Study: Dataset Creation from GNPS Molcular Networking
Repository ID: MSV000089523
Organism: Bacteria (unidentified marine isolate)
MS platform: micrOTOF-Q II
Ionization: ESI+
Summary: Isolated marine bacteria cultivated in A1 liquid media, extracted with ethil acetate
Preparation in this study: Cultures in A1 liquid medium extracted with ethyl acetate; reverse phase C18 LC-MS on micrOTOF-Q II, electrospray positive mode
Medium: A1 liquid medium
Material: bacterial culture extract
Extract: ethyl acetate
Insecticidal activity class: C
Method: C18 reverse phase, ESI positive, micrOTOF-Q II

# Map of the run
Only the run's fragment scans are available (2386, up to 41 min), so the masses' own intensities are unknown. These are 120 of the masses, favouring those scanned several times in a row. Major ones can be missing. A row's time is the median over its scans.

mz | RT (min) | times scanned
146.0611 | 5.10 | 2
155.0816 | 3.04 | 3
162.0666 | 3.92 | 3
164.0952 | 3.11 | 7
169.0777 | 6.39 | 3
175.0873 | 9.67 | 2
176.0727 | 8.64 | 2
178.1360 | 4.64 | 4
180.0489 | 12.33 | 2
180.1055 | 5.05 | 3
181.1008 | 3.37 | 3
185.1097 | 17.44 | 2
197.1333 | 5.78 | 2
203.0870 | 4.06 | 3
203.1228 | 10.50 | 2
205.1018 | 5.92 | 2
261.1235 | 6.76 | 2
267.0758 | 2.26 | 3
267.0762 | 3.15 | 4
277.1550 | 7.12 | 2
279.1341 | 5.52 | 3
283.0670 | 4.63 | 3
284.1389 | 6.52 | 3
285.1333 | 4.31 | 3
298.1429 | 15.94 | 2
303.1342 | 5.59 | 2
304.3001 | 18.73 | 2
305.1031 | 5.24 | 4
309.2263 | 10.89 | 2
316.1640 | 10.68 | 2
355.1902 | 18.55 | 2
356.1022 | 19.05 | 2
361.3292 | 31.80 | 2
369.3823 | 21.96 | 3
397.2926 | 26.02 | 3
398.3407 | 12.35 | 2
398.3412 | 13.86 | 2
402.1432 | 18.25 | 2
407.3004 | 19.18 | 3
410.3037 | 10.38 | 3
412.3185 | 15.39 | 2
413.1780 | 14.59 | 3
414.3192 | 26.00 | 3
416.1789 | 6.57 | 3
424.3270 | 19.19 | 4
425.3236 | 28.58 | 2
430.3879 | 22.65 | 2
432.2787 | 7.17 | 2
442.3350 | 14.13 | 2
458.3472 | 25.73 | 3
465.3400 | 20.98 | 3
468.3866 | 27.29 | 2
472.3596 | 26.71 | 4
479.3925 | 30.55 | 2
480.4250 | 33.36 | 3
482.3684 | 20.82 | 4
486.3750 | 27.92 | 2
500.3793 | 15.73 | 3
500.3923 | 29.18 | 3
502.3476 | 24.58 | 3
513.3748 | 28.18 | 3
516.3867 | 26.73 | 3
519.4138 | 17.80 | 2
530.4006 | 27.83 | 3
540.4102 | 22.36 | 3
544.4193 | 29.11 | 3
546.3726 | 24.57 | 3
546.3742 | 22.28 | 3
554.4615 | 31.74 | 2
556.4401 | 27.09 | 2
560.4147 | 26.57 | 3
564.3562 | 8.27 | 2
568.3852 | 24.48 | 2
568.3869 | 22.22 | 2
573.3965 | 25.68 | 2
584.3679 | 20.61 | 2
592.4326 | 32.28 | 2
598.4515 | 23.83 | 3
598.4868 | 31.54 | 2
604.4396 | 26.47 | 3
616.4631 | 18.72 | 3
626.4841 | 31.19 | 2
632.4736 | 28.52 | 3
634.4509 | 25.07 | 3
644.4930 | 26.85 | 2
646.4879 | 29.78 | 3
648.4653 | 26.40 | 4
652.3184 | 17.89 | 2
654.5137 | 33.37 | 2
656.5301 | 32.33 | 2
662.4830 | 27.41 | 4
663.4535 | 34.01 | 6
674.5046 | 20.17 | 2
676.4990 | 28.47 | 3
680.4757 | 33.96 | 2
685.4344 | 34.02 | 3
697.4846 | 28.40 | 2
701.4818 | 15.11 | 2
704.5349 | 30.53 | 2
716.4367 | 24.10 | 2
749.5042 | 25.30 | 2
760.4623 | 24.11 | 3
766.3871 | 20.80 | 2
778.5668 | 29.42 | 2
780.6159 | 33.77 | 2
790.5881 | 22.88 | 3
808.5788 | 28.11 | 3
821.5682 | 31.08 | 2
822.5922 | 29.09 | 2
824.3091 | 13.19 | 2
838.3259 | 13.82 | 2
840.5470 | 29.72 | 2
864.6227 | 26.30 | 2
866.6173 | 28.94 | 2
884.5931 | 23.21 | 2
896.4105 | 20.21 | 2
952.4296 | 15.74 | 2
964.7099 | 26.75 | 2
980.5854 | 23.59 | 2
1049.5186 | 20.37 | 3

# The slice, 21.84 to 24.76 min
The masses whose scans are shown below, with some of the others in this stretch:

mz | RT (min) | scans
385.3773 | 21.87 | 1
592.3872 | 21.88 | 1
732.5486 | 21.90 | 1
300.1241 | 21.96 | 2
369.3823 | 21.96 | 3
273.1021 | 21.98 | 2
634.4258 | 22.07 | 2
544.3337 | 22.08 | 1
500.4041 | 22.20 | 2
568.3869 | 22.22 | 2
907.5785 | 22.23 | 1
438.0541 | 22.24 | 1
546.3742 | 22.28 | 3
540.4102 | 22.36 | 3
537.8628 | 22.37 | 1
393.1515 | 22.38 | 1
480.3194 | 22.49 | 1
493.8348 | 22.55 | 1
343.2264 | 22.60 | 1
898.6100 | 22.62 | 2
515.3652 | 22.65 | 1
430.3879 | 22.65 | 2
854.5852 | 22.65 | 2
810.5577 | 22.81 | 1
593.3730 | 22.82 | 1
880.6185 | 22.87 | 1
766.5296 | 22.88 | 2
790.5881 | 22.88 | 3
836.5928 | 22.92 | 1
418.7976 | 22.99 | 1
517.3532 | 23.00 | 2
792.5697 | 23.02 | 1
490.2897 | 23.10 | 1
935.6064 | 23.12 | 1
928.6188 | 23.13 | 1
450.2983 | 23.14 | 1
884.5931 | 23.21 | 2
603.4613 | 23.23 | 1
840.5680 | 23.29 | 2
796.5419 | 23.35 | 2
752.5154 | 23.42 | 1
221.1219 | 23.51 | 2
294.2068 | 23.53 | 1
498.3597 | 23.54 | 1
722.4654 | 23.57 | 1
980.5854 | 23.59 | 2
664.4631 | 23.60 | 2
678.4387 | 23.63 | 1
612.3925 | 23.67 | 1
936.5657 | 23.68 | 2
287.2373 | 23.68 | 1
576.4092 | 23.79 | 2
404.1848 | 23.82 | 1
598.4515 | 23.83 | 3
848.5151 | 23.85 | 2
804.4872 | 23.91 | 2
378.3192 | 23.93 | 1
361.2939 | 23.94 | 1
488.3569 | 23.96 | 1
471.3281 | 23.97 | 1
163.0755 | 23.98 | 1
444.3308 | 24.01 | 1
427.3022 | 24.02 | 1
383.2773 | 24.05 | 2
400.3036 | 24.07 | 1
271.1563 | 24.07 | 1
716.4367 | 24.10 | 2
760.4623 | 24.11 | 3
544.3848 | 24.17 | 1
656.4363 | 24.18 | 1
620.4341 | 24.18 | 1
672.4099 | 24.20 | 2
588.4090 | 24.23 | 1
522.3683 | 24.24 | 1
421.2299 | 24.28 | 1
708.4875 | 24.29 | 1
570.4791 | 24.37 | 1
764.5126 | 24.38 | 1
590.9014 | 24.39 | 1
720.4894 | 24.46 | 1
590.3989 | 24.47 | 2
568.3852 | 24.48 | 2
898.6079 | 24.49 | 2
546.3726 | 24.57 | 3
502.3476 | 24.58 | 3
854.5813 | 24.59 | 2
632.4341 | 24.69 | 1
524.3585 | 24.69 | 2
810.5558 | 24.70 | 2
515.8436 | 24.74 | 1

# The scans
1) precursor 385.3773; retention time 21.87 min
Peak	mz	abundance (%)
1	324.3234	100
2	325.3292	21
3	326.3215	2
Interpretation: Likely formula C23H48N2O2 ([M+H]+, ion C23H49N2O2+). Confidence 0.72.
Assigned peaks:
  324.3234 C21H42NO+ (C2H7NO lost)
Ranked candidates for C23H48N2O2 [M+H]+:
  0.49 N,N-dimethyl-3-(octadecanoylamino)propan-1-amine oxide, CCCCCCCCCCCCCCCCCC(=O)NCCC[N+](C)(C)[O-]
  0.51 none of these

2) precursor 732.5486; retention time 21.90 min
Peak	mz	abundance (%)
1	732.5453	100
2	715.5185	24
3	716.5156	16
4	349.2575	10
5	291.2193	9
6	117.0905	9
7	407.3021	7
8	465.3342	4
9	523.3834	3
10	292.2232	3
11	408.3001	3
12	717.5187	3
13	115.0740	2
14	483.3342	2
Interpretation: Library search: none. Ranked ion formulas (unconfirmed): C40H79NO8P+, score 0.18. Mass differences fit NH3 to 715.5185.

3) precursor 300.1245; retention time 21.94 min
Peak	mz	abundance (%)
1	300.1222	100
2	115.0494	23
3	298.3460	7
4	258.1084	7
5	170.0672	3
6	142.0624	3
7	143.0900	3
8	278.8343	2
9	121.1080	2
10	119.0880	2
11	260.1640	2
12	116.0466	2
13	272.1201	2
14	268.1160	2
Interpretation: Tentative composition C17H18NO4+. A better scan would help confirm this.

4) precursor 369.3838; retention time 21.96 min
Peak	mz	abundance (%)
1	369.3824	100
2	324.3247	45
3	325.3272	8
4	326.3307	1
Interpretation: Likely Stearamidopropyl dimethylamine, CCCCCCCCCCCCCCCCCC(=O)NCCCN(C)C or a close isomer (C23H48N2O, [M+H]+). Confidence 0.80. Likely class: Fatty Acyls.
Assigned peaks:
  324.3247 C21H42NO+ (C2H7N lost)
  369.3824 precursor

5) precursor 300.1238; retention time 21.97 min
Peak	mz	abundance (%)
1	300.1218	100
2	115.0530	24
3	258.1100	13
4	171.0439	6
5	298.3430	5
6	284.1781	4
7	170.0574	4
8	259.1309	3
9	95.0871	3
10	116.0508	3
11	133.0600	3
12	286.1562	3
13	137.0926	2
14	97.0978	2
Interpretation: Likely formula C17H17NO4 ([M+H]+, ion C17H18NO4+). Confidence 0.79.
Assigned peaks:
  115.0530 C9H7+ (C8H11NO4 lost)
  116.0508 C8H6N+ (C9H12O4 lost)
  170.0574 C11H8NO+ (C6H10O3 lost)
  171.0439 C11H7O2+ (C6H11NO2 lost)
  258.1100 C15H16NO3+ (C2H2O lost)
  300.1218 precursor

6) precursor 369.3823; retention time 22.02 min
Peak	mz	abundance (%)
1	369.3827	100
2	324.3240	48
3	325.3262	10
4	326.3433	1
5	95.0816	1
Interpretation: Likely Stearamidopropyl dimethylamine, CCCCCCCCCCCCCCCCCC(=O)NCCCN(C)C or a close isomer (C23H48N2O, [M+H]+). Confidence 0.80.
Assigned peaks:
  324.3240 C21H42NO+ (C2H7N lost)
  369.3827 precursor

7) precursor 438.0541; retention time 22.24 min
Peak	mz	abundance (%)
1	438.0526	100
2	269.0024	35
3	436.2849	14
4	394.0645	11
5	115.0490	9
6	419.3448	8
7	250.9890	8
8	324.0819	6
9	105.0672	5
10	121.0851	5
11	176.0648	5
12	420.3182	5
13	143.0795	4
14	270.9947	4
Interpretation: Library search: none. No formula scored well. Mass differences fit CO2 to 394.0645. Low-mass fragments fit 121.0851 C5H13O3+.

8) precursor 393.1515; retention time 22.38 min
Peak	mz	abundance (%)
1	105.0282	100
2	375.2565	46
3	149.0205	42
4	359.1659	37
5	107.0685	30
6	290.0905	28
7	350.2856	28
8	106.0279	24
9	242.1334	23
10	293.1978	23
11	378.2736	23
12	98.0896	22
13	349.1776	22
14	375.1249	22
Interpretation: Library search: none. No formula scored well. Low-mass fragments fit 107.0685 C4H11O3+.

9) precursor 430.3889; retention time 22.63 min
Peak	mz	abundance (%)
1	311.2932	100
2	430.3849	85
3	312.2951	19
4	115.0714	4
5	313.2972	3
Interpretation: [M]+ of C25H52NO4; a weak lead is bis(2-hydroxyethyl)-methyl-(2-octadecanoyloxyethyl)azanium, CCCCCCCCCCCCCCCCCC(=O)OCC[N+](C)(CCO)CCO or something close to it. Confidence 0.61.
Assigned peaks:
  311.2932 C20H39O2+ (C5H13NO2 lost)
  430.3849 precursor

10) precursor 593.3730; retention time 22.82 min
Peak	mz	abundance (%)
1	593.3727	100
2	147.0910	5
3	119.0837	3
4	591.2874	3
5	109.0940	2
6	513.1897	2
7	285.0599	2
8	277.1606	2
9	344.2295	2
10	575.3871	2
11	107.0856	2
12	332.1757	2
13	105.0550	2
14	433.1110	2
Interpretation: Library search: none. No formula scored well. Low-mass fragments fit 107.0856 C8H11+.

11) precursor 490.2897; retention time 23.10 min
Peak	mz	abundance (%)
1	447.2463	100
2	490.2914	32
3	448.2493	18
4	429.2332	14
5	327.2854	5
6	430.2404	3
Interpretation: A weak lead: LPE 17:0, C22H46NO7P, [M+Na]+. Confidence 0.54.
Assigned peaks:
  327.2854 C20H39O3+ (C2H7NNaO4P lost)
  429.2332 C20H39NaO6P+ (C2H7NO lost)
  447.2463 C20H41NaO7P+ (C2H5N lost)
  490.2914 precursor

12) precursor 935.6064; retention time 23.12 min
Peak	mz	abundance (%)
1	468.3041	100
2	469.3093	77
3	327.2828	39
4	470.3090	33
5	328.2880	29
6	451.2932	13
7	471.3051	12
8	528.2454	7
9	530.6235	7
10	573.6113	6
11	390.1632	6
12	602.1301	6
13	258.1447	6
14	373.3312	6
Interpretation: Appears at about the same time as scan 11, and together they fit one molecule, C22H46NO7P, as [M+Na]+ there and [2M+H]+ here. So this ion is probably C44H93N2O14P2+.
Assigned peaks:
  573.6113 C39H77N2+

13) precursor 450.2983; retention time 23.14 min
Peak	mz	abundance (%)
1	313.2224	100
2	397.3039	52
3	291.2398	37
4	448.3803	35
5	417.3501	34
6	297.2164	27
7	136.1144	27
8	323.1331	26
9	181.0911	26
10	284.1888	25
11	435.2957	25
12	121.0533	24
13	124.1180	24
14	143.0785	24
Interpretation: Tentative composition C22H45NO6P+. Another ion of the same compound would help confirm this.

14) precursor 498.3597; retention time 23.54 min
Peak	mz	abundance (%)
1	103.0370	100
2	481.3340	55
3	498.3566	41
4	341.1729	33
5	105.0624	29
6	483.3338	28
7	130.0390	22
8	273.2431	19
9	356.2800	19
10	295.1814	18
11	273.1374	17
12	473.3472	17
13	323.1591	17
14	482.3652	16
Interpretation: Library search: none. No formula scored well. Mass differences fit NH3 to 481.3340. Low-mass fragments fit 103.0370 C4H7O3+.

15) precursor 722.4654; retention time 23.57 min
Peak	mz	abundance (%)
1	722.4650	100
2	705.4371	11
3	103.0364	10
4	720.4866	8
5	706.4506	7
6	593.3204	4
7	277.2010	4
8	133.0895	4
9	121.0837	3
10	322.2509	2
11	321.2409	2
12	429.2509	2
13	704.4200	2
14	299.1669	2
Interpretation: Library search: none. No formula scored well. Mass differences fit NH3 to 705.4371. Low-mass fragments fit 121.0837 C5H13O3+.

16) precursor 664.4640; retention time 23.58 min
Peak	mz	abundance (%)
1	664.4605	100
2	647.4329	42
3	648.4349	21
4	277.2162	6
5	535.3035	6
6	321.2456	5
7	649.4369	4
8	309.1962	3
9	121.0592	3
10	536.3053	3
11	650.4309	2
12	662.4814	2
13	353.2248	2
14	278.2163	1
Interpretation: The ion is C34H66NO11+. Confidence 0.97.
Assigned peaks:
  277.2162 C18H29O2+
  353.2248 C27H29+
  535.3035 C26H47O11+ (C8H19N lost)
  647.4329 C34H63O11+ (NH3 lost)
  664.4605 precursor

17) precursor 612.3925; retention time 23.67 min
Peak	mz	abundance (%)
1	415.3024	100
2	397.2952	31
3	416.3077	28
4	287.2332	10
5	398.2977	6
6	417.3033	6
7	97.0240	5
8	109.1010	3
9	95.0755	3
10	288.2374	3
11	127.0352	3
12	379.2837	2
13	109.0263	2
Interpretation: Likely formula C29H54O12 ([M+NH4]+, ion C29H58NO12+). Confidence 0.96.
Assigned peaks:
  287.2332 C20H31O+
  415.3024 C23H43O6+ (C6H15NO6 lost)

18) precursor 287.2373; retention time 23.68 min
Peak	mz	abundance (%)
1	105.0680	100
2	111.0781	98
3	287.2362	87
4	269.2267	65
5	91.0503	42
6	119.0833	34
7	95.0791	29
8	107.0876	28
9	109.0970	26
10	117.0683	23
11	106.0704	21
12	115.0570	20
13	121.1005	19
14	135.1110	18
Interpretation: The ion is C20H31O+. Confidence 0.99.
Assigned peaks:
  105.0680 C8H9+ (C12H22O lost)
  111.0781 C7H11O+ (C13H20 lost)
  117.0683 C9H9+ (C11H22O lost)
  119.0833 C9H11+ (C11H20O lost)
  121.1005 C9H13+ (C11H18O lost)
  269.2267 C20H29+ (H2O lost)
  287.2362 precursor

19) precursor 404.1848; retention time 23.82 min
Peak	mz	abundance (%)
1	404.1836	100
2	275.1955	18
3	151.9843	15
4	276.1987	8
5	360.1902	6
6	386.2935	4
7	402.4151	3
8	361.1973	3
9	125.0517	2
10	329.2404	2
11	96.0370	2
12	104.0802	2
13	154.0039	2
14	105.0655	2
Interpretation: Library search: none. No formula scored well. Mass differences fit CO2 to 360.1902. Low-mass fragments fit 104.0802 C3H10N3O+.

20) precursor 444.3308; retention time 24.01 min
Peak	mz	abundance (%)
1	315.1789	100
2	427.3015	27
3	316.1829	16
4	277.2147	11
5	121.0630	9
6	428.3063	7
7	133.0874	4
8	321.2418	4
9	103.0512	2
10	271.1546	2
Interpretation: Likely CC(C)(C)CC(C)(C)c1ccc(OCCOCCOCCOCCOCCO)cc1 (C24H42O6, [M+NH4]+). Confidence 0.74.
Assigned peaks:
  121.0630 C8H9O+
  315.1789 C16H27O6+ (*c1ccc(OCCOCCOCCOCCOCCO)cc1)
  427.3015 C24H43O6+ (NH3 lost)
Ranked candidates for C24H42O6 [M+NH4]+:
  0.74 CC(C)(C)CC(C)(C)c1ccc(OCCOCCOCCOCCOCCO)cc1
  0.26 none of these

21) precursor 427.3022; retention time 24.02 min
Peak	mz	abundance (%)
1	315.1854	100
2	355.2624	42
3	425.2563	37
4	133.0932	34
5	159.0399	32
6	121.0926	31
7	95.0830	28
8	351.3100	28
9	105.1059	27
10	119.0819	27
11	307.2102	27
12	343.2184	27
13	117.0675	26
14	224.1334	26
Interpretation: Comes out with scan 20, and the two masses fit one molecule, C24H42O6, as [M+NH4]+ there and [M+H]+ here. So this ion is probably C24H43O6+.

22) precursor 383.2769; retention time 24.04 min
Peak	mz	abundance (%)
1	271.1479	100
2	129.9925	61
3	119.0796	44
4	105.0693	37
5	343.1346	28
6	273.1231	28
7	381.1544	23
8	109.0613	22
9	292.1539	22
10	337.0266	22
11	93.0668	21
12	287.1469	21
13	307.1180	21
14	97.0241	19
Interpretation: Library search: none. No formula scored well. Low-mass fragments fit 119.0796 C4H11N2O2+.

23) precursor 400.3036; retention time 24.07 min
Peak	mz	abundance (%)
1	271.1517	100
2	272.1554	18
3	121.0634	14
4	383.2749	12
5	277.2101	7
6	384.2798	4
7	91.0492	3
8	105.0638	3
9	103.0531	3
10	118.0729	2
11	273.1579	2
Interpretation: [M+NH4]+ of C22H38O5; best candidate, uncertain: Triton X-45(n=4), CC(C)(C)CC(C)(C)c1ccc(OCCOCCOCCOCCO)cc1. Confidence 0.52.
Assigned peaks:
  121.0634 C8H9O+
  271.1517 C14H23O5+ (C8H19N lost)
  383.2749 C22H39O5+ (NH3 lost)
Ranked candidates for C22H38O5 [M+NH4]+:
  0.52 Triton X-45(n=4), CC(C)(C)CC(C)(C)c1ccc(OCCOCCOCCOCCO)cc1
  0.03 CCCCCC(C)(C)c1ccc(OCCOCCOCCOCCO)cc1
  0.45 none of these

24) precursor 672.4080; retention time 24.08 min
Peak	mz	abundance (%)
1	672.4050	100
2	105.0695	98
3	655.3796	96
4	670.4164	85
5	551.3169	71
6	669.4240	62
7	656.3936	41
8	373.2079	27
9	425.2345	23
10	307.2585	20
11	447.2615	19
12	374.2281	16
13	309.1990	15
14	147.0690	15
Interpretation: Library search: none. No formula scored well. Mass differences fit NH3 to 655.3796.

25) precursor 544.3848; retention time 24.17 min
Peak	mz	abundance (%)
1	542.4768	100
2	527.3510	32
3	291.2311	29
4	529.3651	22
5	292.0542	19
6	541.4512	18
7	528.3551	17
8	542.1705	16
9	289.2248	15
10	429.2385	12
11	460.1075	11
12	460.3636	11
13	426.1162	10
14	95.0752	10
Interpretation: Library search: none. No formula scored well. Mass differences fit NH3 to 527.3510.

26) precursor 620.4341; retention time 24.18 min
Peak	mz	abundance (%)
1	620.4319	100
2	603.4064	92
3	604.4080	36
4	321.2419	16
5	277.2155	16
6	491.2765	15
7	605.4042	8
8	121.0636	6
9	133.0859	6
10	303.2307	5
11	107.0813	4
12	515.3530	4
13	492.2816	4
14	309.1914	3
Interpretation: Tentative composition C32H62NO10+. Confidence 0.89.
Assigned peaks:
  121.0636 C8H9O+
  133.0859 C6H13O3+
  277.2155 C18H29O2+
  303.2307 C20H31O2+
  321.2419 C20H33O3+
  515.3530 C28H51O8+ (C4H11NO2 lost)
  603.4064 C32H59O10+ (NH3 lost)
  620.4319 precursor

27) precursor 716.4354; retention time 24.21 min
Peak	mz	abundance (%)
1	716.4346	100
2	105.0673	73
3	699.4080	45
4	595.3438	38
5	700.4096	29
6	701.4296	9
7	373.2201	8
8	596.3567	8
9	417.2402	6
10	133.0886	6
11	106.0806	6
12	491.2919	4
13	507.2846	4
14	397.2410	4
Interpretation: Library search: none. Ranked ion formulas (unconfirmed): C38H63NNaO10+, score 0.27. Mass differences fit NH3 to 699.4080.

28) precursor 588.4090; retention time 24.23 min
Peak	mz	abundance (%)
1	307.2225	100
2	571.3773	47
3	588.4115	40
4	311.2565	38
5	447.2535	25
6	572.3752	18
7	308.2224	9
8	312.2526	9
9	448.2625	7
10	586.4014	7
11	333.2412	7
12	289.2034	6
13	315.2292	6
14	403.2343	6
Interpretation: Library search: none. Ranked ion formulas (unconfirmed): C31H58NO9+, score 0.25; C38H54NO4+, score 0.08. Mass differences fit NH3 to 571.3773.

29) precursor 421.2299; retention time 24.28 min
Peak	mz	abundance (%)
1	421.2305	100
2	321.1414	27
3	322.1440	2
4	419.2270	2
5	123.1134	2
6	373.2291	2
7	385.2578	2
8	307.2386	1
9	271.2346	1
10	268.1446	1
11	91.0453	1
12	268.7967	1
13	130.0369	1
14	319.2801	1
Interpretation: [M+Na]+ of C18H39O7P; best candidate, uncertain: Tri(butoxyethyl)phosphate, CCCCOCCOP(=O)(OCCOCCCC)OCCOCCCC. Confidence 0.61.
Assigned peaks:
  307.2386 C16H36O3P+ (C2H3NaO4 lost)
  321.1414 C12H27NaO6P+ (C6H12O lost)
  373.2291 C16H38O7P+ (C2HNa lost)
Ranked candidates for C18H39O7P [M+Na]+:
  0.61 Tri(butoxyethyl)phosphate, CCCCOCCOP(=O)(OCCOCCCC)OCCOCCCC
  0.39 none of these

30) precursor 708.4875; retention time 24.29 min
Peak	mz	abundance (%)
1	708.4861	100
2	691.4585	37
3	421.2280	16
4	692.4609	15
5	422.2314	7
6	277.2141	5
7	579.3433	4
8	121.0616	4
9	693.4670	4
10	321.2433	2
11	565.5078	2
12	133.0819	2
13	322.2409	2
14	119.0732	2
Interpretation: Tentative composition C36H70NO12+. Confidence 0.67.
Assigned peaks:
  277.2141 C18H29O2+
  691.4585 C36H67O12+ (NH3 lost)
  708.4861 precursor

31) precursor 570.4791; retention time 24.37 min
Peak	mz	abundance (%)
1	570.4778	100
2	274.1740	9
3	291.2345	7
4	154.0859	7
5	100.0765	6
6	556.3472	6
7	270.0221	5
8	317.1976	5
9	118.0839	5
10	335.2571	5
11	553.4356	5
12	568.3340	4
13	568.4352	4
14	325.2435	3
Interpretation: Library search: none. No formula scored well. Low-mass fragments fit 118.0839 C5H12NO2+.

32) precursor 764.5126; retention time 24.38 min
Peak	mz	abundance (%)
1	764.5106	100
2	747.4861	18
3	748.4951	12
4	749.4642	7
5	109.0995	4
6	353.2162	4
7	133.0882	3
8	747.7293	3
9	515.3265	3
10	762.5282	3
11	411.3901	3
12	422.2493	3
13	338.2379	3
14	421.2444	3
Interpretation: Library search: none. No formula scored well. Mass differences fit NH3 to 747.4861.

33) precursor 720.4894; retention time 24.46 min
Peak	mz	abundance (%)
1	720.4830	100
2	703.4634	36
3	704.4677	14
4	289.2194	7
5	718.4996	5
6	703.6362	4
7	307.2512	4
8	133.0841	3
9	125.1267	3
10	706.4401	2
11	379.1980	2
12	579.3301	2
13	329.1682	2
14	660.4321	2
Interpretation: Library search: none. Ranked ion formulas (unconfirmed): C37H70NO12+, score 0.67. If C37H70NO12+: assigned ions: 703.4634 C37H67O12+, 660.4321 C34H62NO11+, 579.3301 C28H51O12+, 133.0841 C6H13O3+. Mass differences fit NH3 to 703.4634.

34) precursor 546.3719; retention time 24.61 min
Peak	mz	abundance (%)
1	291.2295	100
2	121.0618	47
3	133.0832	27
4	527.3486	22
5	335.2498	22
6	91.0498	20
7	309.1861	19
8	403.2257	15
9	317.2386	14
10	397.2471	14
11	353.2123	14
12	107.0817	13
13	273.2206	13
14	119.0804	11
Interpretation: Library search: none. Ranked ion formulas (unconfirmed): C27H52N3O8+, score 0.10.

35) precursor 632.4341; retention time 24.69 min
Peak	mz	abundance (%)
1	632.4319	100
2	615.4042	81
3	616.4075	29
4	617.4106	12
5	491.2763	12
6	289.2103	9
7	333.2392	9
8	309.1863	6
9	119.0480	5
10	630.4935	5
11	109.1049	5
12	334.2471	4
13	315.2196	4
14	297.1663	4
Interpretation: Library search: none. Ranked ion formulas (unconfirmed): C35H58N3O7+, score 0.09; C32H62N3O7S+, score 0.09. Mass differences fit NH3 to 615.4042.

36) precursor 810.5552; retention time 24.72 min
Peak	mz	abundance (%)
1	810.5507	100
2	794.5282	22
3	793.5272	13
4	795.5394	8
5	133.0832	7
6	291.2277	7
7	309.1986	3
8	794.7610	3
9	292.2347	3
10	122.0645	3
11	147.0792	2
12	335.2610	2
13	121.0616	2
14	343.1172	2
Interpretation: Tentative composition C41H80NO14+. Confidence 0.89.
Assigned peaks:
  147.0792 C10H11O+
  291.2277 C19H31O2+
  343.1172 C19H19O6+
  793.5272 C41H77O14+ (NH3 lost)
  794.5282 C40H76NO14+ (CH4 lost)
  810.5507 precursor

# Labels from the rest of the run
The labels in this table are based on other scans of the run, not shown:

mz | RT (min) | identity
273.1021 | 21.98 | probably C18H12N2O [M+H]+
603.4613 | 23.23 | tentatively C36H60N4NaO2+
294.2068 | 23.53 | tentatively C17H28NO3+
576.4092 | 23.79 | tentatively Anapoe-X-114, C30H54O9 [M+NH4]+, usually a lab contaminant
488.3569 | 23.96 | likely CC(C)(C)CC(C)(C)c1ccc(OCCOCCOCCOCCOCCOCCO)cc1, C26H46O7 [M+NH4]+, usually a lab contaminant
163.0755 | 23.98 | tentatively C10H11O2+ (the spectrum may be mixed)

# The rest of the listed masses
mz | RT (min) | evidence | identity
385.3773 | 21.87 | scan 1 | probably C23H48N2O2 [M+H]+
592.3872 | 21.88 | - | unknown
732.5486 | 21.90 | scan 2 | unknown
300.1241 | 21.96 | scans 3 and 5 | probably C17H17NO4 [M+H]+
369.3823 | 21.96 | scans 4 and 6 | likely Stearamidopropyl dimethylamine or an isomer, C23H48N2O [M+H]+, usually a lab contaminant
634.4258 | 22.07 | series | probably a PEG-type polymer or detergent, in a series with steps of C2H4O
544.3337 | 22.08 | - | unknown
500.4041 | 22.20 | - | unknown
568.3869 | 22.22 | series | probably a PEG-type polymer or detergent, in a series with steps of C2H4O
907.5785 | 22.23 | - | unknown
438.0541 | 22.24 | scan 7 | unknown
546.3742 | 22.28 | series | probably a PEG-type polymer or detergent, in a series with steps of C2H4O
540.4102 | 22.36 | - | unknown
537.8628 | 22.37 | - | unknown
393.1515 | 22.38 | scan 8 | unknown
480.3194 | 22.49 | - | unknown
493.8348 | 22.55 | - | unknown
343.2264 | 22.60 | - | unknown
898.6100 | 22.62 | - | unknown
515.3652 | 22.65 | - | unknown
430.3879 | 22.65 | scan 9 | tentatively bis(2-hydroxyethyl)-methyl-(2-octadecanoyloxyethyl)azanium or an isomer, C25H52NO4 [M]+, usually a lab contaminant
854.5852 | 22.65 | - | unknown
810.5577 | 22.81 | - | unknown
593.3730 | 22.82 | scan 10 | unknown
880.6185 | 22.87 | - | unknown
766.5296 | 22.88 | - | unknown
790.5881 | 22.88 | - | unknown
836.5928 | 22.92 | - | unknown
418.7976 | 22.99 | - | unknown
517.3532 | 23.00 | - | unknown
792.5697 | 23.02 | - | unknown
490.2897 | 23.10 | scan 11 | tentatively LPE 17:0, C22H46NO7P [M+Na]+
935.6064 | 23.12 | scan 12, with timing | probably [2M+H]+ of the molecule that gives 490.2897 (tentatively LPE 17:0)
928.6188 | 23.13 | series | probably a PEG-type polymer or detergent, in a series with steps of C2H4O
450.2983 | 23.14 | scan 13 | tentatively C22H45NO6P+
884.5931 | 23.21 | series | probably a PEG-type polymer or detergent, in a series with steps of C2H4O
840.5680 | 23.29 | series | probably a PEG-type polymer or detergent, in a series with steps of C2H4O
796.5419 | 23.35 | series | probably a PEG-type polymer or detergent, in a series with steps of C2H4O
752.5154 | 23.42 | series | probably a PEG-type polymer or detergent, in a series with steps of C2H4O
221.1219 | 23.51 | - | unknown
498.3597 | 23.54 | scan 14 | unknown
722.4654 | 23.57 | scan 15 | unknown
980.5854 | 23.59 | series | probably a PEG-type polymer or detergent, in a series with steps of C2H4O
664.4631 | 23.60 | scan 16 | C34H66NO11+, in a PEG-type series, so probably a contaminant
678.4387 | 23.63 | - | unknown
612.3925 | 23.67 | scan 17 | probably C29H54O12 [M+NH4]+
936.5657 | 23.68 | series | probably a PEG-type polymer or detergent, in a series with steps of C2H4O
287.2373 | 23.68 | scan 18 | C20H31O+
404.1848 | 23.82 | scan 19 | unknown
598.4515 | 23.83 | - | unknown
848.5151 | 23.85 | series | probably a PEG-type polymer or detergent, in a series with steps of C2H4O
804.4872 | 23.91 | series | probably a PEG-type polymer or detergent, in a series with steps of C2H4O
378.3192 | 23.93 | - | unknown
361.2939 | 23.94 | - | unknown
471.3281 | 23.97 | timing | probably [M+H]+ of the molecule that gives 488.3569 (C26H46O7), usually a lab contaminant
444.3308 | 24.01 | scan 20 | likely CC(C)(C)CC(C)(C)c1ccc(OCCOCCOCCOCCOCCO)cc1, C24H42O6 [M+NH4]+, usually a lab contaminant
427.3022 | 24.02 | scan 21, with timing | probably [M+H]+ of the molecule that gives 444.3308 (likely CC(C)(C)CC(C)(C)c1ccc(OCCOCCOCCOCCOCCO)cc1), usually a lab contaminant
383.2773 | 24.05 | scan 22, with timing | probably [M+H]+ of the molecule that gives 400.3036 (tentatively Triton X-45(n=4)), usually a lab contaminant
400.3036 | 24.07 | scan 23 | tentatively Triton X-45(n=4), C22H38O5 [M+NH4]+, usually a lab contaminant
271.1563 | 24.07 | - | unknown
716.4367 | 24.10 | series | probably a PEG-type polymer or detergent, in a series with steps of C2H4O
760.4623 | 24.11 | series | probably a PEG-type polymer or detergent, in a series with steps of C2H4O
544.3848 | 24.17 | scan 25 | unknown
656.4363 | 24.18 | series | probably a PEG-type polymer or detergent, in a series with steps of C2H4O
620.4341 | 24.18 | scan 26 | tentatively C32H62NO10+, in a PEG-type series, so probably a contaminant
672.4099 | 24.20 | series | probably a PEG-type polymer or detergent, in a series with steps of C2H4O
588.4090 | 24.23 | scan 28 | unknown
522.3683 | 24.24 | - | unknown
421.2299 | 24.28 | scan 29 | tentatively Tri(butoxyethyl)phosphate, C18H39O7P [M+Na]+, usually a lab contaminant
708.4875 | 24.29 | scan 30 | tentatively C36H70NO12+
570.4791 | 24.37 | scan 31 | unknown
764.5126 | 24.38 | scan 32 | unknown
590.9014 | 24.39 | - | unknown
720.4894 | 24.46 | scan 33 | unknown
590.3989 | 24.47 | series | probably a PEG-type polymer or detergent, in a series with steps of C2H4O
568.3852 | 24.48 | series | probably a PEG-type polymer or detergent, in a series with steps of C2H4O
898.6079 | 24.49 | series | probably a PEG-type polymer or detergent, in a series with steps of C2H4O
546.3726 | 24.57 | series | probably a PEG-type polymer or detergent, in a series with steps of C2H4O
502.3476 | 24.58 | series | probably a PEG-type polymer or detergent, in a series with steps of C2H4O
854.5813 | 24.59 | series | probably a PEG-type polymer or detergent, in a series with steps of C2H4O
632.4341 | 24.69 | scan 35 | unknown
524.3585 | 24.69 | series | probably a PEG-type polymer or detergent, in a series with steps of C2H4O
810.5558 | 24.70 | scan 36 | tentatively C41H80NO14+, in a PEG-type series, so probably a contaminant
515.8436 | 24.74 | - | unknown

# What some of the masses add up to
- At 23.10 min, 2 masses probably come from one molecule, tentatively LPE 17:0 (C22H46NO7P): 490.2897 [M+Na]+ and 935.6064 [2M+H]+.
- At 23.96 min, 2 masses probably come from one molecule, likely CC(C)(C)CC(C)(C)c1ccc(OCCOCCOCCOCCOCCOCCO)cc1 (C26H46O7), usually a lab contaminant: 488.3569 [M+NH4]+ and 471.3281 [M+H]+.
- At 24.01 min, 2 masses probably come from one molecule, likely CC(C)(C)CC(C)(C)c1ccc(OCCOCCOCCOCCOCCO)cc1 (C24H42O6), usually a lab contaminant: 444.3308 [M+NH4]+ and 427.3022 [M+H]+.
- At 24.07 min, 2 masses probably come from one molecule, tentatively Triton X-45(n=4) (C22H38O5), usually a lab contaminant: 400.3036 [M+NH4]+ and 383.2773 [M+H]+.